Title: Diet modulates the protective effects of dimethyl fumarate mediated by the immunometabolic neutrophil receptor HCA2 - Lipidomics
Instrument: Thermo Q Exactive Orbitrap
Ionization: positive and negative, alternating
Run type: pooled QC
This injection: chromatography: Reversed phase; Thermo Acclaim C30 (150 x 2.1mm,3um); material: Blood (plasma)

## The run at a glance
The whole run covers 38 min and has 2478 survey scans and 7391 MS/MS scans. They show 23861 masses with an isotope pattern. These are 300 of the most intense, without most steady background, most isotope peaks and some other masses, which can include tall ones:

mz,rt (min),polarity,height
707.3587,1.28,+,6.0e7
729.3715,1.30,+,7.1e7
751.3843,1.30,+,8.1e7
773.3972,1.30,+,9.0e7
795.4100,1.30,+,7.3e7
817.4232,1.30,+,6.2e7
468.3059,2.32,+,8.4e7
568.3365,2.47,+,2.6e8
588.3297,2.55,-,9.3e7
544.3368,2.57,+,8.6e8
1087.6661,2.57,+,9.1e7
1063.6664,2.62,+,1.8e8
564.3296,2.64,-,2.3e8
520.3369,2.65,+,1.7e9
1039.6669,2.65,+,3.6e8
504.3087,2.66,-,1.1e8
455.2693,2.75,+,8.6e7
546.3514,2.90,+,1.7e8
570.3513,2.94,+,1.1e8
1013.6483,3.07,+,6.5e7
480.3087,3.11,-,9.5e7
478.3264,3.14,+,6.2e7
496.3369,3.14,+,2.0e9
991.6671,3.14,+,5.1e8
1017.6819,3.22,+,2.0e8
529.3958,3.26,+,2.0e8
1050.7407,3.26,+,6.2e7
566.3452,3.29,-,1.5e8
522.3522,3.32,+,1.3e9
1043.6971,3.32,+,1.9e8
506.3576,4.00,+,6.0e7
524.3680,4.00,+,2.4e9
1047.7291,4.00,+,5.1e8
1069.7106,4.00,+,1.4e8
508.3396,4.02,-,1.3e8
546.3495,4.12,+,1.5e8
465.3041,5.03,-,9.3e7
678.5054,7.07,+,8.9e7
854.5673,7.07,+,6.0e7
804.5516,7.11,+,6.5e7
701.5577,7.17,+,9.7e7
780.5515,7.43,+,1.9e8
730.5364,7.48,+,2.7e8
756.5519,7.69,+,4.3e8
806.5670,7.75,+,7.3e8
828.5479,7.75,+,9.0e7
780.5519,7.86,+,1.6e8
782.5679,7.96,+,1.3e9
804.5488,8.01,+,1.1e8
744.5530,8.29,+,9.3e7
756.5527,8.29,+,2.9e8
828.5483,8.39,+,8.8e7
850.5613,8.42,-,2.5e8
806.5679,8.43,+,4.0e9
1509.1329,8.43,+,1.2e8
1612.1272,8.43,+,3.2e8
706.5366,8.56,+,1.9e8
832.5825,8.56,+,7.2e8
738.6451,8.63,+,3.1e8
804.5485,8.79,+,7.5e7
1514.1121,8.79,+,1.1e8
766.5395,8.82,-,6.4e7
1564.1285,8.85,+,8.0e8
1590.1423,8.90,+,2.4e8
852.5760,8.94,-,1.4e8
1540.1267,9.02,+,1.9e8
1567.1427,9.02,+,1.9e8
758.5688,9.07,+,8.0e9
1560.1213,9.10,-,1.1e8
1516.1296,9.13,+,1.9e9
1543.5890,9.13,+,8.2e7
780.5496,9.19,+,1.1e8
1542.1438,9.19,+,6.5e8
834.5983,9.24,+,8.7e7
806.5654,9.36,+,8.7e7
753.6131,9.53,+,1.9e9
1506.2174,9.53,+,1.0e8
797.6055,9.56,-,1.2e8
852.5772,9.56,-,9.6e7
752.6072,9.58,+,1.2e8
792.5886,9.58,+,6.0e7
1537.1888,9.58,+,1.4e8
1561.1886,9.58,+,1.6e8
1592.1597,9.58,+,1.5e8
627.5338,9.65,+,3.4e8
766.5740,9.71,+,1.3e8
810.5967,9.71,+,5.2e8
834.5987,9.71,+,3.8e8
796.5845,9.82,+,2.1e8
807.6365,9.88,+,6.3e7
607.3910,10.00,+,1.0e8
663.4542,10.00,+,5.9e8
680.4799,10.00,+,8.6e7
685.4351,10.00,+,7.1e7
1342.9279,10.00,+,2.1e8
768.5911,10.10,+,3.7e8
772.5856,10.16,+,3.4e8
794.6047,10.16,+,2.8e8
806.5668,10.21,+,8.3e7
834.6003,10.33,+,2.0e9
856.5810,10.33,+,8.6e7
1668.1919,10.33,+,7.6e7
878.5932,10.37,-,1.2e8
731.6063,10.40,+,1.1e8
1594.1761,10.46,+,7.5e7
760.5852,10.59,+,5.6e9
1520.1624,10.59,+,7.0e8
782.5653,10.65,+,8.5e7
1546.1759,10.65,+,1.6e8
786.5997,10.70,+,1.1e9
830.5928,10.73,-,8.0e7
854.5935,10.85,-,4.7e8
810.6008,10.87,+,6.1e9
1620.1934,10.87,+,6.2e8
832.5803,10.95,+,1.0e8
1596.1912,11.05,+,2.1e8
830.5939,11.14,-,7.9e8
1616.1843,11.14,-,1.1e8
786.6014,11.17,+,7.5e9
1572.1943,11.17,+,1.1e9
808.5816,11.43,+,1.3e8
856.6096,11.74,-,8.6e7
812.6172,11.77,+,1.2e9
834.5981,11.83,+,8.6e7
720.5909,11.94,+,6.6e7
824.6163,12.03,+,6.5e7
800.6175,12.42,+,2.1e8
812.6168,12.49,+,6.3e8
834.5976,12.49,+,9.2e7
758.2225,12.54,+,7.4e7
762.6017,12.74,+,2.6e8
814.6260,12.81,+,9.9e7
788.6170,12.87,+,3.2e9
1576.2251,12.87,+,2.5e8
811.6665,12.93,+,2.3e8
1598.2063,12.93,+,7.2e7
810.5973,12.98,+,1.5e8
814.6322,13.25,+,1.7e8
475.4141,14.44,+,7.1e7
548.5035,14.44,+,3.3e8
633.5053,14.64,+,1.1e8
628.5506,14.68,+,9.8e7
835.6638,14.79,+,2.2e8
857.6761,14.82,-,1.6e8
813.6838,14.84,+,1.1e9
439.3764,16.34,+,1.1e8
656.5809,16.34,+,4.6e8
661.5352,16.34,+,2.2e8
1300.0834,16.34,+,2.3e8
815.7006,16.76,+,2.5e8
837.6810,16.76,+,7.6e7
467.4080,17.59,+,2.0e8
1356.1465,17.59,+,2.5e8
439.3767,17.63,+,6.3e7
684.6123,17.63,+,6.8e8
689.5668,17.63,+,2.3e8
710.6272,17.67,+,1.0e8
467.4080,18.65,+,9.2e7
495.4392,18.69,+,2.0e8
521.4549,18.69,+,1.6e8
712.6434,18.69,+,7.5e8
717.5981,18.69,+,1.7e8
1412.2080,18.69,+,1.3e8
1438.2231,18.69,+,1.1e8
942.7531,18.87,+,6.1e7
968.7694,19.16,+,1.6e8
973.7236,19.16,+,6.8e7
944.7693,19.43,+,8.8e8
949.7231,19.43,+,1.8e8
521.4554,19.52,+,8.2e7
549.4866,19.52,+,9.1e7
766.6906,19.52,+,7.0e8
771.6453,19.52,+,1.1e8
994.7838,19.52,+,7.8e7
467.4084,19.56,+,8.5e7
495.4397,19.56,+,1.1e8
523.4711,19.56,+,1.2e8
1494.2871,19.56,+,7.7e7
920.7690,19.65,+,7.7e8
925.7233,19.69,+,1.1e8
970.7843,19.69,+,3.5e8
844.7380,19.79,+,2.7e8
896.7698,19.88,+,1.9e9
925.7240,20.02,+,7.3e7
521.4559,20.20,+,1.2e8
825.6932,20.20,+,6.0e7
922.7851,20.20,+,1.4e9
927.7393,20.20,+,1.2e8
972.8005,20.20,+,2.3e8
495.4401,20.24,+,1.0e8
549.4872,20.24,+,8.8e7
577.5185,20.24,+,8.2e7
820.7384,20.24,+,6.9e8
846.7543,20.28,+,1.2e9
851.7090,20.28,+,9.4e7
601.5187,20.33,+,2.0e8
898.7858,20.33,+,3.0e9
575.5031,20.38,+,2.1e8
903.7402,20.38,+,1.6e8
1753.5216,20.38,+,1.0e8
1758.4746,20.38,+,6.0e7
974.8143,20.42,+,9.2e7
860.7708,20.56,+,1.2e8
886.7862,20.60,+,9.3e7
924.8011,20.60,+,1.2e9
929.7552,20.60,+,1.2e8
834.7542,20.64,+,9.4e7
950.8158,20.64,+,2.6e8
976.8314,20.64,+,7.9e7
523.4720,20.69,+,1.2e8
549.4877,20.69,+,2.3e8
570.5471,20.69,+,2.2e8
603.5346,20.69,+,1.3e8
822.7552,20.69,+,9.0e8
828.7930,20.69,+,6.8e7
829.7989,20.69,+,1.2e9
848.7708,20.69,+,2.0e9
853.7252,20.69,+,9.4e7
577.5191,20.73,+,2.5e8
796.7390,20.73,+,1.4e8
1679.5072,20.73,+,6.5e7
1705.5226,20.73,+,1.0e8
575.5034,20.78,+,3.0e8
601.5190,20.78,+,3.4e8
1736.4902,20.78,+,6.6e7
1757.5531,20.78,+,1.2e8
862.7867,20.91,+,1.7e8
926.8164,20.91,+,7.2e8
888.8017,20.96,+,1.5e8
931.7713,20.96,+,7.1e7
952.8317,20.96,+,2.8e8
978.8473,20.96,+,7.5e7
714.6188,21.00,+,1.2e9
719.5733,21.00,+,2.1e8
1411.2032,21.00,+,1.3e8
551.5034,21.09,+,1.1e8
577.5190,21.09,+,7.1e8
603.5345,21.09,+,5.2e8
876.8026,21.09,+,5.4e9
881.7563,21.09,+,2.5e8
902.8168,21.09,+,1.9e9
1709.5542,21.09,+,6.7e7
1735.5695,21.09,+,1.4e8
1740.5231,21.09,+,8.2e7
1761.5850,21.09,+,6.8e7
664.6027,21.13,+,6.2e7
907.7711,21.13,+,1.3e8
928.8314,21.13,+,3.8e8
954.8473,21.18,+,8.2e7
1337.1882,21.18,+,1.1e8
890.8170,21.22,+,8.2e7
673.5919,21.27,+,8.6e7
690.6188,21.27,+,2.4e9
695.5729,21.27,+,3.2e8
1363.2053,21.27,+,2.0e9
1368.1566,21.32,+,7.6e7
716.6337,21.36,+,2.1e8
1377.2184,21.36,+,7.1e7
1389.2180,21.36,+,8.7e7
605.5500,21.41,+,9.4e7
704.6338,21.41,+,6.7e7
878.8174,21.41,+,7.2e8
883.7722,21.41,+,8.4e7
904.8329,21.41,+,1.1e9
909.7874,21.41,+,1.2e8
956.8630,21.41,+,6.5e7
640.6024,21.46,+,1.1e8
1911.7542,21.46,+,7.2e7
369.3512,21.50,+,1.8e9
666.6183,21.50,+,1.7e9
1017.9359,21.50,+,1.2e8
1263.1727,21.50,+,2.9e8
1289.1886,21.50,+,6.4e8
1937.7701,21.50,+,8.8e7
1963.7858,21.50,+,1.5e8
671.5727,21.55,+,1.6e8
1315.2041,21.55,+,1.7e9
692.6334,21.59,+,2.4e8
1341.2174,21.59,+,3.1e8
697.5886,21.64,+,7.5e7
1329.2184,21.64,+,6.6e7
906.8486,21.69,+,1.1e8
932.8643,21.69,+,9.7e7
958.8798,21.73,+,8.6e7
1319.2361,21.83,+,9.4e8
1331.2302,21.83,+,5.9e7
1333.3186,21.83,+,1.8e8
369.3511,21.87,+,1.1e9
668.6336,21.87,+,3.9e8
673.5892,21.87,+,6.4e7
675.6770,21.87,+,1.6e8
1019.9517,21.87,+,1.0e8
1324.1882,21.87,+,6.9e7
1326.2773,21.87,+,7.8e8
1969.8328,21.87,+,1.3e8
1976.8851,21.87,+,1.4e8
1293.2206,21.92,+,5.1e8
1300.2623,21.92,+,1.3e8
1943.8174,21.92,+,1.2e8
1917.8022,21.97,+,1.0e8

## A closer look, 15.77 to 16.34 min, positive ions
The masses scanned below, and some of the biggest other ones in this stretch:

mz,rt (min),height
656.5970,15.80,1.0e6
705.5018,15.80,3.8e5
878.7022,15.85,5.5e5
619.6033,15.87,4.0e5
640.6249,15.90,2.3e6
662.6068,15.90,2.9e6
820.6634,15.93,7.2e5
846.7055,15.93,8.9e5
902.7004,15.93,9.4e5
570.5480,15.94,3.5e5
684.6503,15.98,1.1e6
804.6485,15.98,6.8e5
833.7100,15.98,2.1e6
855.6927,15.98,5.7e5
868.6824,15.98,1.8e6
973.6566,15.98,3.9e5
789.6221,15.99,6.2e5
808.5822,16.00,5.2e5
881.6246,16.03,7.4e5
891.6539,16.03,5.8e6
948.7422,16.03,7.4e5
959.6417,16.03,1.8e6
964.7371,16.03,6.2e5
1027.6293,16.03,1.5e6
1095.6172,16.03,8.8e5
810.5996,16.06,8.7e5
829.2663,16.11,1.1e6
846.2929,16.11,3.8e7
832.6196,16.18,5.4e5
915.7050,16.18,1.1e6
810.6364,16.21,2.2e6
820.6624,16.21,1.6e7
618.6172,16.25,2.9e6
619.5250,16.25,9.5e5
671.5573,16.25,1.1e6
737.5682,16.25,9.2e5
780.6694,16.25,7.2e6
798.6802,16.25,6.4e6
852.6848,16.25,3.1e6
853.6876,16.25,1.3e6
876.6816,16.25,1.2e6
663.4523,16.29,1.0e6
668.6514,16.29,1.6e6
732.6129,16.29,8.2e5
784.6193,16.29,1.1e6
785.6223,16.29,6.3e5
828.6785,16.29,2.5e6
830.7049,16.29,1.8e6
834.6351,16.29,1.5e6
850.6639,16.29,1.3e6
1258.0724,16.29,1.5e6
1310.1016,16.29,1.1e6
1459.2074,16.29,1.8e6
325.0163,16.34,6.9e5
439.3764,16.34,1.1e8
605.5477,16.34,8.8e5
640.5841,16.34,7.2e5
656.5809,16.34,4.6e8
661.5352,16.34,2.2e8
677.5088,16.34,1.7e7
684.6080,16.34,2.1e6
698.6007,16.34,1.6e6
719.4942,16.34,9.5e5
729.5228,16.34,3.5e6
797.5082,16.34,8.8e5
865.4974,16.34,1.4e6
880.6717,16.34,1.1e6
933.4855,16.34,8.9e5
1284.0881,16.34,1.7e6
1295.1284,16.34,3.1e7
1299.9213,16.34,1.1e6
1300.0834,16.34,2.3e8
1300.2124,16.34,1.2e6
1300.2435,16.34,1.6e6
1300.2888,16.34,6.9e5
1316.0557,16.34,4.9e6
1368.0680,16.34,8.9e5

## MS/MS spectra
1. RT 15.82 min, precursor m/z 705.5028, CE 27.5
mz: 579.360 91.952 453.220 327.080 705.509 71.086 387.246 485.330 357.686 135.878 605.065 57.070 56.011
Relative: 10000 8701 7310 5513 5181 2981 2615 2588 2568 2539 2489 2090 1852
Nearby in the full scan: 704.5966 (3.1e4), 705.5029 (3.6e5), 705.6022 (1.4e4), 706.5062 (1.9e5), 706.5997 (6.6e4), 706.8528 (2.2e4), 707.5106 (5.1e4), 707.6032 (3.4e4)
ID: Fragments with one fitting formula: 71.086 C5H11+, 57.070 C4H9+. Formula: undetermined. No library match.

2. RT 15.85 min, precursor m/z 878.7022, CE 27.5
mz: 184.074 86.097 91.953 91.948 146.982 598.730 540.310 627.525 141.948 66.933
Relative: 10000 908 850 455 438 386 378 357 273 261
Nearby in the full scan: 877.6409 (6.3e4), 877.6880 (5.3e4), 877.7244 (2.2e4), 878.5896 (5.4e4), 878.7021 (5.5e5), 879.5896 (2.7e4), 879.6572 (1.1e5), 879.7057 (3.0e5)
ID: Likely formula C52H96NO7P ([M+H]+, ion C52H97NO7P+). Estimated probability 0.83.

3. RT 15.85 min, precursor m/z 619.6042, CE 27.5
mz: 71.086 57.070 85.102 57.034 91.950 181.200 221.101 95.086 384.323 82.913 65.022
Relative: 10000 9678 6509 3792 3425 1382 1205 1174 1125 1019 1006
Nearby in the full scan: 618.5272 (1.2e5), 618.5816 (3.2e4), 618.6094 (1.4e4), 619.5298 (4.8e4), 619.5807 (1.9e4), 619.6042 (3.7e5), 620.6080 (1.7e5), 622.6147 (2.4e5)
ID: Fragments with one fitting formula: 95.086 C7H11+, 85.102 C6H13+, 71.086 C5H11+, 57.070 C4H9+, 57.034 C3H5O+. Ranked ion formulas (unconfirmed): C41H79O3+, score 0.69. The first would be C41H78O3 as [M+H]+. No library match.

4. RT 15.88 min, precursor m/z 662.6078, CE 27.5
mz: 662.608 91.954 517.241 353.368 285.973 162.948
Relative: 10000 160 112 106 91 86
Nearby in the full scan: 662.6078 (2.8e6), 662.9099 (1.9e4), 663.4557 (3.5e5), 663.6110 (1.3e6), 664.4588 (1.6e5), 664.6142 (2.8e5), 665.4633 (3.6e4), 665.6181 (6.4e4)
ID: The ion is C40H81NNaO4+. Another ion of the same compound would help confirm this.

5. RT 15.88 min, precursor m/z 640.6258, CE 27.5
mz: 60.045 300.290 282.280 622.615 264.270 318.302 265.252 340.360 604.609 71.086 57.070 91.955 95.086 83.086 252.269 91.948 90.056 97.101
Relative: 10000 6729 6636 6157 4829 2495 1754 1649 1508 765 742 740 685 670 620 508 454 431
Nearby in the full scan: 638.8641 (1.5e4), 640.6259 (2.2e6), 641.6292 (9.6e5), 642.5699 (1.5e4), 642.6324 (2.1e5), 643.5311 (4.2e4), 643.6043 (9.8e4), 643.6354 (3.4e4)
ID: Neutral losses: H2O to 622.615, 2 H2O to 604.609. Tentatively the lipid Cer 40:0;O3 (C40H81NO4, [M+H]+). Estimated probability 0.61.

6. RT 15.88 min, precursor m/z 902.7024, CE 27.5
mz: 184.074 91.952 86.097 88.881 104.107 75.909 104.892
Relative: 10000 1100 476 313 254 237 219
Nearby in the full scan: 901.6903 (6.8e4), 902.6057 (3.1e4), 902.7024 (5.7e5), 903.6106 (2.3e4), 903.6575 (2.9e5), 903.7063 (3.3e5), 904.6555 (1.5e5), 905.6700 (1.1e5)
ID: Likely formula C54H96NO7P ([M+H]+, ion C54H97NO7P+). Estimated probability 0.81.

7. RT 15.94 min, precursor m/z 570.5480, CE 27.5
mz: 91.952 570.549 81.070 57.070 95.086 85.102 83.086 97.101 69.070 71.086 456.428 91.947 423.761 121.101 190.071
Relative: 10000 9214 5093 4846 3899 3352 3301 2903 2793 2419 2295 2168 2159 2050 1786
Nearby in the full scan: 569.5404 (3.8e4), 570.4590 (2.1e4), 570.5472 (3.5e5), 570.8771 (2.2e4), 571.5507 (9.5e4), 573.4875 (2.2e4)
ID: Fragments with one fitting formula: 95.086 C7H11+, 85.102 C6H13+, 83.086 C6H11+, 81.070 C6H9+, 57.070 C4H9+. Formula: undetermined. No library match.

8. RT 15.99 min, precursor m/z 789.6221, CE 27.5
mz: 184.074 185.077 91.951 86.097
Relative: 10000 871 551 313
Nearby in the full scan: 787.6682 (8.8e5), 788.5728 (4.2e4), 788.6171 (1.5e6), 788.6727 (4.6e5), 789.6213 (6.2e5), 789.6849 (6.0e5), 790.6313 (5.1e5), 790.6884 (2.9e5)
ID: Likely the lipid PC 36:1 (C44H86NO8P, [M+H]+). What was isolated is the M+1 isotope of that ion. Estimated probability 0.73.

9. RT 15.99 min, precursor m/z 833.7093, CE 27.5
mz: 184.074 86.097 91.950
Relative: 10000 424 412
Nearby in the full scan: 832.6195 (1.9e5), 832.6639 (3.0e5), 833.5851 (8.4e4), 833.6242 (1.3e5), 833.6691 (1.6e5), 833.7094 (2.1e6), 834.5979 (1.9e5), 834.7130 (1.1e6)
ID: Likely formula C47H97N2O7P ([M+H]+, ion C47H98N2O7P+). Estimated probability 0.83.

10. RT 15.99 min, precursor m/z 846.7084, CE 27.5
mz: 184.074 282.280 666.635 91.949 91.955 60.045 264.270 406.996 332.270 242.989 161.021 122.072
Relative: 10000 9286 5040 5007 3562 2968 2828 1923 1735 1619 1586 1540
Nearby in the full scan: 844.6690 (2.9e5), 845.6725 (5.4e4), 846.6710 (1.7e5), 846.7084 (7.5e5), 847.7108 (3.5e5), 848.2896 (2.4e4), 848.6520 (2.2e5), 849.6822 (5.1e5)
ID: Reads as siloxane background ion. A better scan would help confirm this. Estimated probability 0.93.

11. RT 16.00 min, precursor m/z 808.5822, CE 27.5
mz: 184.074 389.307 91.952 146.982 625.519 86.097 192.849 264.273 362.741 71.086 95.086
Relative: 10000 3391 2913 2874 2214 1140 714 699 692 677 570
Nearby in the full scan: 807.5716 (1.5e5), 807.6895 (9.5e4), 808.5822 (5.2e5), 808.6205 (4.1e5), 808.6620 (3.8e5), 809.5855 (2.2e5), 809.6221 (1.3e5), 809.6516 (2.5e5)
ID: The ion is C46H83NO8P+. A better scan would help confirm this. Estimated probability 0.94. The spectrum may be mixed.

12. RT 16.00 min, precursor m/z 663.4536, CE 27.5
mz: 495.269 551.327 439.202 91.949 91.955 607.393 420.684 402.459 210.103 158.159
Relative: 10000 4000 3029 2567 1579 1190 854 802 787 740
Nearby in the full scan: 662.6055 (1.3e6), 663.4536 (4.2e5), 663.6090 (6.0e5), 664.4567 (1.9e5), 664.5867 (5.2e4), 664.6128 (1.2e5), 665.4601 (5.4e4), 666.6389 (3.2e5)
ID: Likely Tris(2,4-di-tert-butylphenyl)phosphate, CC(C)(C)c1ccc(OP(=O)(Oc2ccc(C(C)(C)C)cc2C(C)(C)C)Oc2ccc(C(C)(C)C)cc2C(C)(C)C)c(C(C)(C)C)c1 (C42H63O4P, [M+H]+). Estimated probability 0.75. The spectrum may be mixed.
Ranked candidates for C42H63O4P [M+H]+: Tris(2,4-di-tert-butylphenyl)phosphate, CC(C)(C)c1ccc(OP(=O)(Oc2ccc(C(C)(C)C)cc2C(C)(C)C)Oc2ccc(C(C)(C)C)cc2C(C)(C)C)c(C(C)(C)C)c1, p=75% | tris(3,5-ditert-butylphenyl) phosphate, CC(C)(C)c1cc(OP(=O)(Oc2cc(C(C)(C)C)cc(C(C)(C)C)c2)Oc2cc(C(C)(C)C)cc(C(C)(C)C)c2)cc(C(C)(C)C)c1, p=4% | not listed, p=21%

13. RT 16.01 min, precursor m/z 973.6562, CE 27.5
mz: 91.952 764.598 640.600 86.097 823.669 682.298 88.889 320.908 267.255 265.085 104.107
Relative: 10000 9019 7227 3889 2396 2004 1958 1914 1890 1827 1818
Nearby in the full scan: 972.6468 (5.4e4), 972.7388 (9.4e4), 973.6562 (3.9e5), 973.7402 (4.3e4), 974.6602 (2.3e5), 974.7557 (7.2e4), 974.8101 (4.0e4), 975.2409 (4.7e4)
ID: Fragments with one fitting formula: 104.107 C5H14NO+, 86.097 C5H12N+. Often a marker: 104.107 (choline), 86.097 (leucine or isoleucine immonium); isomers are possible. Formula: undetermined. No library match.

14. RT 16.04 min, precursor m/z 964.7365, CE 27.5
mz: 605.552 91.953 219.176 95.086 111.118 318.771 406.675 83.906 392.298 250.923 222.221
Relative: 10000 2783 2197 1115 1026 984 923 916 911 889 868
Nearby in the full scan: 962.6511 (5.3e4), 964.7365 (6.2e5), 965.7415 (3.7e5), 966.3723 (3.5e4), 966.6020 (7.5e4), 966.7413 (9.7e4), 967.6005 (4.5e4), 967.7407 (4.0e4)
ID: Fragments with one fitting formula: 111.118 C8H15+, 95.086 C7H11+. Formula: undetermined. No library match.

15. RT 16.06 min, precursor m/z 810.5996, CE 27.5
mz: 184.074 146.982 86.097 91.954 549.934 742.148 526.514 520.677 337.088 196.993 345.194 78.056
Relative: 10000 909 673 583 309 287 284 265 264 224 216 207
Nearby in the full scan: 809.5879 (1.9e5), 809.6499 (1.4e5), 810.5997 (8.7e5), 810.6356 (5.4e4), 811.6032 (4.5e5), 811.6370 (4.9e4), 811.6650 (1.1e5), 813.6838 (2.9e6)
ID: Likely formula C46H84NO8P ([M+H]+, ion C46H85NO8P+). Estimated probability 0.89.

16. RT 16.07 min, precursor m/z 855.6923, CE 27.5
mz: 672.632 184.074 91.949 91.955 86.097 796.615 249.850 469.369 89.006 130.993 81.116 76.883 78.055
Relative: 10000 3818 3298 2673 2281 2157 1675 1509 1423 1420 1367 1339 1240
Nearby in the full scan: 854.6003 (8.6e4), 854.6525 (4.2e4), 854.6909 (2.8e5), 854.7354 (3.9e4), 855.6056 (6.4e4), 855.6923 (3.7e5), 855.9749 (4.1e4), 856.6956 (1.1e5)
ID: Elutes with scan 9, and together they fit one molecule, C47H97N2O7P, as [M+H]+ there and [M+Na]+ here. Likely the lipid SM 42:0;O3 (C47H97N2O7P, [M+Na]+). Another ion of the same compound would help confirm this. Estimated probability 0.78.

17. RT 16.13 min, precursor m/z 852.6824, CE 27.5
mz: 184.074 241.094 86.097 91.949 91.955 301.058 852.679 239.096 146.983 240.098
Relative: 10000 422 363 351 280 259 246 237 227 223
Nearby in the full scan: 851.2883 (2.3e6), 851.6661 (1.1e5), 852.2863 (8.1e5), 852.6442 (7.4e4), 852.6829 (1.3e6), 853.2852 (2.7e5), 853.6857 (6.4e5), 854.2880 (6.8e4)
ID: Likely the lipid PC O-42:4 (C50H94NO7P, [M+H]+). Estimated probability 0.88.

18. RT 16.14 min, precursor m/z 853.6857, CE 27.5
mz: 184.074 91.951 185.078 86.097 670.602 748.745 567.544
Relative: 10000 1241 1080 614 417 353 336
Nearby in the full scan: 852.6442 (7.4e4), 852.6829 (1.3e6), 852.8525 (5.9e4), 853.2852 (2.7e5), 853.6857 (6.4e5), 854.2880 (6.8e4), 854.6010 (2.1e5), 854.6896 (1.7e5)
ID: Likely the lipid PC O-42:4 (C50H94NO7P, [M+H]+). What was isolated is the M+1 isotope of that ion. Estimated probability 0.83.

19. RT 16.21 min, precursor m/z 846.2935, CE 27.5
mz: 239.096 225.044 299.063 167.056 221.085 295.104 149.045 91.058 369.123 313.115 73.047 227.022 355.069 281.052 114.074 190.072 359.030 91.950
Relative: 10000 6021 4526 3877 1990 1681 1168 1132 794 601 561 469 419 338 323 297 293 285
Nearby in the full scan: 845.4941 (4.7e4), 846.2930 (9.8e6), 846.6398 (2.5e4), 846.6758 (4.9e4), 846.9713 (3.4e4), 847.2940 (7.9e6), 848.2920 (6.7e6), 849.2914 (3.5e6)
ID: Reads as siloxane background ion. Estimated probability 0.95.

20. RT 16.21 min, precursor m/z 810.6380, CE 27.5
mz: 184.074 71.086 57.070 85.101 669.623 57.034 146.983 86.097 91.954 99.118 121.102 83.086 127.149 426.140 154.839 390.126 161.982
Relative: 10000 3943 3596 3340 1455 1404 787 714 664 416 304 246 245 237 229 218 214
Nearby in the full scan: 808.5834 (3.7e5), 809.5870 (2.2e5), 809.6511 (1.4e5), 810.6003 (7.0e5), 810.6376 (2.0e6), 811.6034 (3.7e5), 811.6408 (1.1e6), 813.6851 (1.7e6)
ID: Neutral losses: C2H8NO4P to 669.623. Best ion formula, uncertain: C47H89NO7P+. Estimated probability 0.72. Class: Glycerophospholipids.

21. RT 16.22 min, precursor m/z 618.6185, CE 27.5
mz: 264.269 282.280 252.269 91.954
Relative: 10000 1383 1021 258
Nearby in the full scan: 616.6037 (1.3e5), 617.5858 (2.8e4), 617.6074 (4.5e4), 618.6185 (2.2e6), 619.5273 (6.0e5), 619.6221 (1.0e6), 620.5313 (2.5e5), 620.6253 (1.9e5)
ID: Level 3: Cer 18:1;O2/23:0 | C41H81NO3 | [M+H-H2O]+.

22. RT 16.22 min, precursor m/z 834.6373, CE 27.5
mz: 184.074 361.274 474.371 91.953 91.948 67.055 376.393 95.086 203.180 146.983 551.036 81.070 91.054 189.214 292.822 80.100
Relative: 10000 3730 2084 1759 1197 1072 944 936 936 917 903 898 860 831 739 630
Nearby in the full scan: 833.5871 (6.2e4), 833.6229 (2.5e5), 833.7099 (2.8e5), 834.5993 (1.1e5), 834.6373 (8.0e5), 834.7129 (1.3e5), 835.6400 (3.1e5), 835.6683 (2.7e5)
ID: Best ion formula, uncertain: C49H89NO7P+. Estimated probability 0.67.

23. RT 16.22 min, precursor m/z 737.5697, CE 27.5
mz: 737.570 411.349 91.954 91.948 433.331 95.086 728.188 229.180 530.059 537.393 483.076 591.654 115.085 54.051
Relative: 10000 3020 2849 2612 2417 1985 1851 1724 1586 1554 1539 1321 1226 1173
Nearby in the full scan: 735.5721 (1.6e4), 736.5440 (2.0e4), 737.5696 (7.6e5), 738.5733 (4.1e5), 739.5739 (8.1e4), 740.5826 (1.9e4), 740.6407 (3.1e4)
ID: The ion is C45H78NaO6+. Another ion of the same compound would help confirm this.

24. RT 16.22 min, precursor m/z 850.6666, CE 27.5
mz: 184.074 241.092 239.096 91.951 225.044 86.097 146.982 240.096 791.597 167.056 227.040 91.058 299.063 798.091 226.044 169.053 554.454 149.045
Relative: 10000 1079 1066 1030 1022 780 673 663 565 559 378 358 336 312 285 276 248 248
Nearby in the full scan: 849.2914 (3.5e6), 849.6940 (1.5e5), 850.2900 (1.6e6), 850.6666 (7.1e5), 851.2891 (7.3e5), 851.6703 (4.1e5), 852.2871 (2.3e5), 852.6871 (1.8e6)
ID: Best ion formula, uncertain: C48H94NNaO7P+. Another ion of the same compound would help confirm this. Estimated probability 0.80. The spectrum may be mixed.

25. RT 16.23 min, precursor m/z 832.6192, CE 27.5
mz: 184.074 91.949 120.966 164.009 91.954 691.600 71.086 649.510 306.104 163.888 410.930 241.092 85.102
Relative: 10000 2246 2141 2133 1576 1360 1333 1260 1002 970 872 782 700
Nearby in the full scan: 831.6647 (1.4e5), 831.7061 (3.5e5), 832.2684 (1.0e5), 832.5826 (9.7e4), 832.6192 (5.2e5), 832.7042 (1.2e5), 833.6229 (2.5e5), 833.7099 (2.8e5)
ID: Neutral losses: C2H8NO4P to 691.600. The ion is C49H87NO7P+. A better scan would help confirm this. Estimated probability 0.95.

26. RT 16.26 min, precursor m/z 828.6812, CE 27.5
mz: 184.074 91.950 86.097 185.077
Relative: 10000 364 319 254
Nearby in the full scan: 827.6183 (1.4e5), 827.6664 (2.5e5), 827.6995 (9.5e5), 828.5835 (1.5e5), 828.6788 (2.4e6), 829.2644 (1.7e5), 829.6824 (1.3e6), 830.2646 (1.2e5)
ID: Level 3: PC O-40:2 | C48H94NO7P | [M+H]+.

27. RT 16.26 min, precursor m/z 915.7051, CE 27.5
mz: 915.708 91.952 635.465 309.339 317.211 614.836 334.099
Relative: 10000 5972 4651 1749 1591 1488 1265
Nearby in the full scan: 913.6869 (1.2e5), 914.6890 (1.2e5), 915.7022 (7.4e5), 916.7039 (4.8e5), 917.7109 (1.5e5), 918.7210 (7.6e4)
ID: Best ion formula, uncertain: C57H96NaO7+.

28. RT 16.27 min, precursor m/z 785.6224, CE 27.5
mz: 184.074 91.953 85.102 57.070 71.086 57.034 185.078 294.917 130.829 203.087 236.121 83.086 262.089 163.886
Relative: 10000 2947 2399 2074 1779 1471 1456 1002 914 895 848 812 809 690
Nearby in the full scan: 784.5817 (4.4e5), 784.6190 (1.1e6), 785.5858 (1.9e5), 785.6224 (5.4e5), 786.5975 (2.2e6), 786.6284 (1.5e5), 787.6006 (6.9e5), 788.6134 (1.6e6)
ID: Fragments with one fitting formula: 85.102 C6H13+, 83.086 C6H11+, 71.086 C5H11+, 57.070 C4H9+, 57.034 C3H5O+. Formula: undetermined. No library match.

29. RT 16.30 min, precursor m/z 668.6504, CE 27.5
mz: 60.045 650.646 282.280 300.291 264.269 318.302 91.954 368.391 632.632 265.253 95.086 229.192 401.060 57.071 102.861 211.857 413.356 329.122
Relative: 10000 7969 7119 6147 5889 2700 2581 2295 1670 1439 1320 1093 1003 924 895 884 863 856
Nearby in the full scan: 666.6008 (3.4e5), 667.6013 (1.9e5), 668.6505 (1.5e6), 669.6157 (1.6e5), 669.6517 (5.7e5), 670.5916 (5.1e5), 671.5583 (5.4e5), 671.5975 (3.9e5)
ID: Likely formula C42H85NO4 ([M+H]+, ion C42H86NO4+). Estimated probability 0.97. Class: Sphingolipids.

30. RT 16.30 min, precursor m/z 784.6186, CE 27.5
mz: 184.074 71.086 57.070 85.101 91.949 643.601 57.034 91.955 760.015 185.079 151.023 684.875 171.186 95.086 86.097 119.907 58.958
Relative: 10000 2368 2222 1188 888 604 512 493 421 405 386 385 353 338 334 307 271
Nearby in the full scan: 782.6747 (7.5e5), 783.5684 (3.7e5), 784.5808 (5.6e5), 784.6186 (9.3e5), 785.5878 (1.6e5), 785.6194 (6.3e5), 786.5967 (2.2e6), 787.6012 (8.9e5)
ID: The ion is best explained as C45H87NO7P+.

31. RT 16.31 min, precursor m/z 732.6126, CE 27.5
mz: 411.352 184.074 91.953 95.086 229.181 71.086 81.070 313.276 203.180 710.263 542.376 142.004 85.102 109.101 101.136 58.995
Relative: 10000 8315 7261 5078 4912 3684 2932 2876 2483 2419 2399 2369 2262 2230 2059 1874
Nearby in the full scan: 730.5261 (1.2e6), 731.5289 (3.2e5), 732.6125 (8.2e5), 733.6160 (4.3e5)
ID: Fragments with one fitting formula: 95.086 C7H11+, 85.102 C6H13+, 81.070 C6H9+, 71.086 C5H11+. Formula: undetermined. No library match.

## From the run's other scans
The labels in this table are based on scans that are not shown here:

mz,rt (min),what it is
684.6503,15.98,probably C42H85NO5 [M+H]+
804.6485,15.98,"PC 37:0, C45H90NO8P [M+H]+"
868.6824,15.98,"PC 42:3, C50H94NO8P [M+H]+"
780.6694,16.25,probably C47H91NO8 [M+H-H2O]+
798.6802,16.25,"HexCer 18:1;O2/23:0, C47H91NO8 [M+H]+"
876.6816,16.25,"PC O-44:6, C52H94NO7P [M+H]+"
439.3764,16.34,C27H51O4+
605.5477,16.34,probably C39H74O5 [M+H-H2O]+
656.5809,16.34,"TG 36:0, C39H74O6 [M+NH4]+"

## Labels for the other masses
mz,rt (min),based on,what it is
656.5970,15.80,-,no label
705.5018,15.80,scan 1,no label
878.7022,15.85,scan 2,probably C52H96NO7P [M+H]+
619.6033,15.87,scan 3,no label
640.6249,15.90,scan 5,"tentatively Cer 40:0;O3, C40H81NO4 [M+H]+"
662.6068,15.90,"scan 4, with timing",probably [M+Na]+ of the molecule that gives 640.6249 (tentatively Cer 40:0;O3)
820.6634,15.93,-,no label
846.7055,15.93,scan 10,probably a siloxane background ion
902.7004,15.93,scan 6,probably C54H96NO7P [M+H]+
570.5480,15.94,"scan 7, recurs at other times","no label (perhaps background, or a peak's tail)"
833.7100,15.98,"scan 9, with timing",probably [M+H]+ of the molecule that gives 855.6927 (likely SM 42:0;O3)
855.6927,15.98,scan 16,"likely SM 42:0;O3, C47H97N2O7P [M+Na]+"
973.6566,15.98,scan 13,no label
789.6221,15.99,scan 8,perhaps an isotope peak of C44H87NO8P+
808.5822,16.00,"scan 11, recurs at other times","probably C46H83NO8P+ (the spectrum may be mixed) (perhaps background, or a peak's tail)"
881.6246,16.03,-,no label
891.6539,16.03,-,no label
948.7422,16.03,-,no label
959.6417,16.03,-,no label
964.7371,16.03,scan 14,no label
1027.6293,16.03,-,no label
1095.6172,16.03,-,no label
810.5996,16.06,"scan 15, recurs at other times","probably C46H84NO8P [M+H]+ (perhaps background, or a peak's tail)"
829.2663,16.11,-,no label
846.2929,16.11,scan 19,probably a siloxane background ion
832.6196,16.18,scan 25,probably C49H87NO7P+
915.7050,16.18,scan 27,tentatively C57H96NaO7+
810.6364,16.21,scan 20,tentatively C47H89NO7P+
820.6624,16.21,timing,probably [M+Na]+ of the molecule that gives 798.6802 (HexCer 18:1;O2/23:0)
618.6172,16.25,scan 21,"Cer 18:1;O2/23:0, C41H81NO3 [M+H-H2O]+"
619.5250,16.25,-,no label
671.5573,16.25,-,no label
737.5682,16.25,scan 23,probably C45H78NaO6+
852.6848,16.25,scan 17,"likely PC O-42:4, C50H94NO7P [M+H]+"
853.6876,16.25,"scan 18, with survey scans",probably an isotope peak of 852.6848
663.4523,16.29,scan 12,"likely Tris(2,4-di-tert-butylphenyl)phosphate, C42H63O4P [M+H]+ (the spectrum may be mixed), usually a lab contaminant"
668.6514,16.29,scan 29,probably C42H85NO4 [M+H]+
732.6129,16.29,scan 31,no label
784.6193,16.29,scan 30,C45H87NO7P+
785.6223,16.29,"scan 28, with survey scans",probably an isotope peak of 784.6193
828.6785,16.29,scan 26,"PC O-40:2, C48H94NO7P [M+H]+"
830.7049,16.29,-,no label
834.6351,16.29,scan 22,tentatively C49H89NO7P+
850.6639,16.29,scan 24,tentatively C48H94NNaO7P+ (the spectrum may be mixed)
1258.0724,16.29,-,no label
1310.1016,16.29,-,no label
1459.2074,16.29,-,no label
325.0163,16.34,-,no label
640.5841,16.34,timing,probably [M+NH4]+ of the molecule that gives 605.5477 (C39H74O5)
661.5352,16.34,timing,probably [M+Na]+ of the molecule that gives 656.5809 (TG 36:0)
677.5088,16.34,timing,probably [M+K]+ of the molecule that gives 656.5809 (TG 36:0)
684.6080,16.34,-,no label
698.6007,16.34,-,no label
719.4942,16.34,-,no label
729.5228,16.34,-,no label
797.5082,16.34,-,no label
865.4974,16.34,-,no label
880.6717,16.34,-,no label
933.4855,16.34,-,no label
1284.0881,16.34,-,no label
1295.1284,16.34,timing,probably [2M+NH4]+ of the molecule that gives 656.5809 (TG 36:0)
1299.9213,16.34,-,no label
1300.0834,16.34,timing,probably [2M+Na]+ of the molecule that gives 656.5809 (TG 36:0)
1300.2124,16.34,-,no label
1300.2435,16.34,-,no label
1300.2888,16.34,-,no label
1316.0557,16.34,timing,probably [2M+K]+ of the molecule that gives 656.5809 (TG 36:0)
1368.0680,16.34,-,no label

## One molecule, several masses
- At 15.90 min, 2 masses probably come from one molecule, tentatively Cer 40:0;O3 (C40H81NO4): 640.6249 [M+H]+ and 662.6068 [M+Na]+.
- At 15.98 min, 2 masses probably come from one molecule, likely SM 42:0;O3 (C47H97N2O7P): 855.6927 [M+Na]+ and 833.7100 [M+H]+.
- At 16.25 min, 2 masses probably come from one molecule, HexCer 18:1;O2/23:0 (C47H91NO8): 798.6802 [M+H]+ and 820.6624 [M+Na]+.
- At 16.34 min, 6 masses probably come from one molecule, TG 36:0 (C39H74O6): 656.5809 [M+NH4]+, 661.5352 [M+Na]+, 677.5088 [M+K]+, 1300.0834 [2M+Na]+, 1295.1284 [2M+NH4]+ and 1316.0557 [2M+K]+.
- At 16.34 min, 2 masses probably come from one molecule, C39H74O5: 605.5477 [M+H-H2O]+ and 640.5841 [M+NH4]+.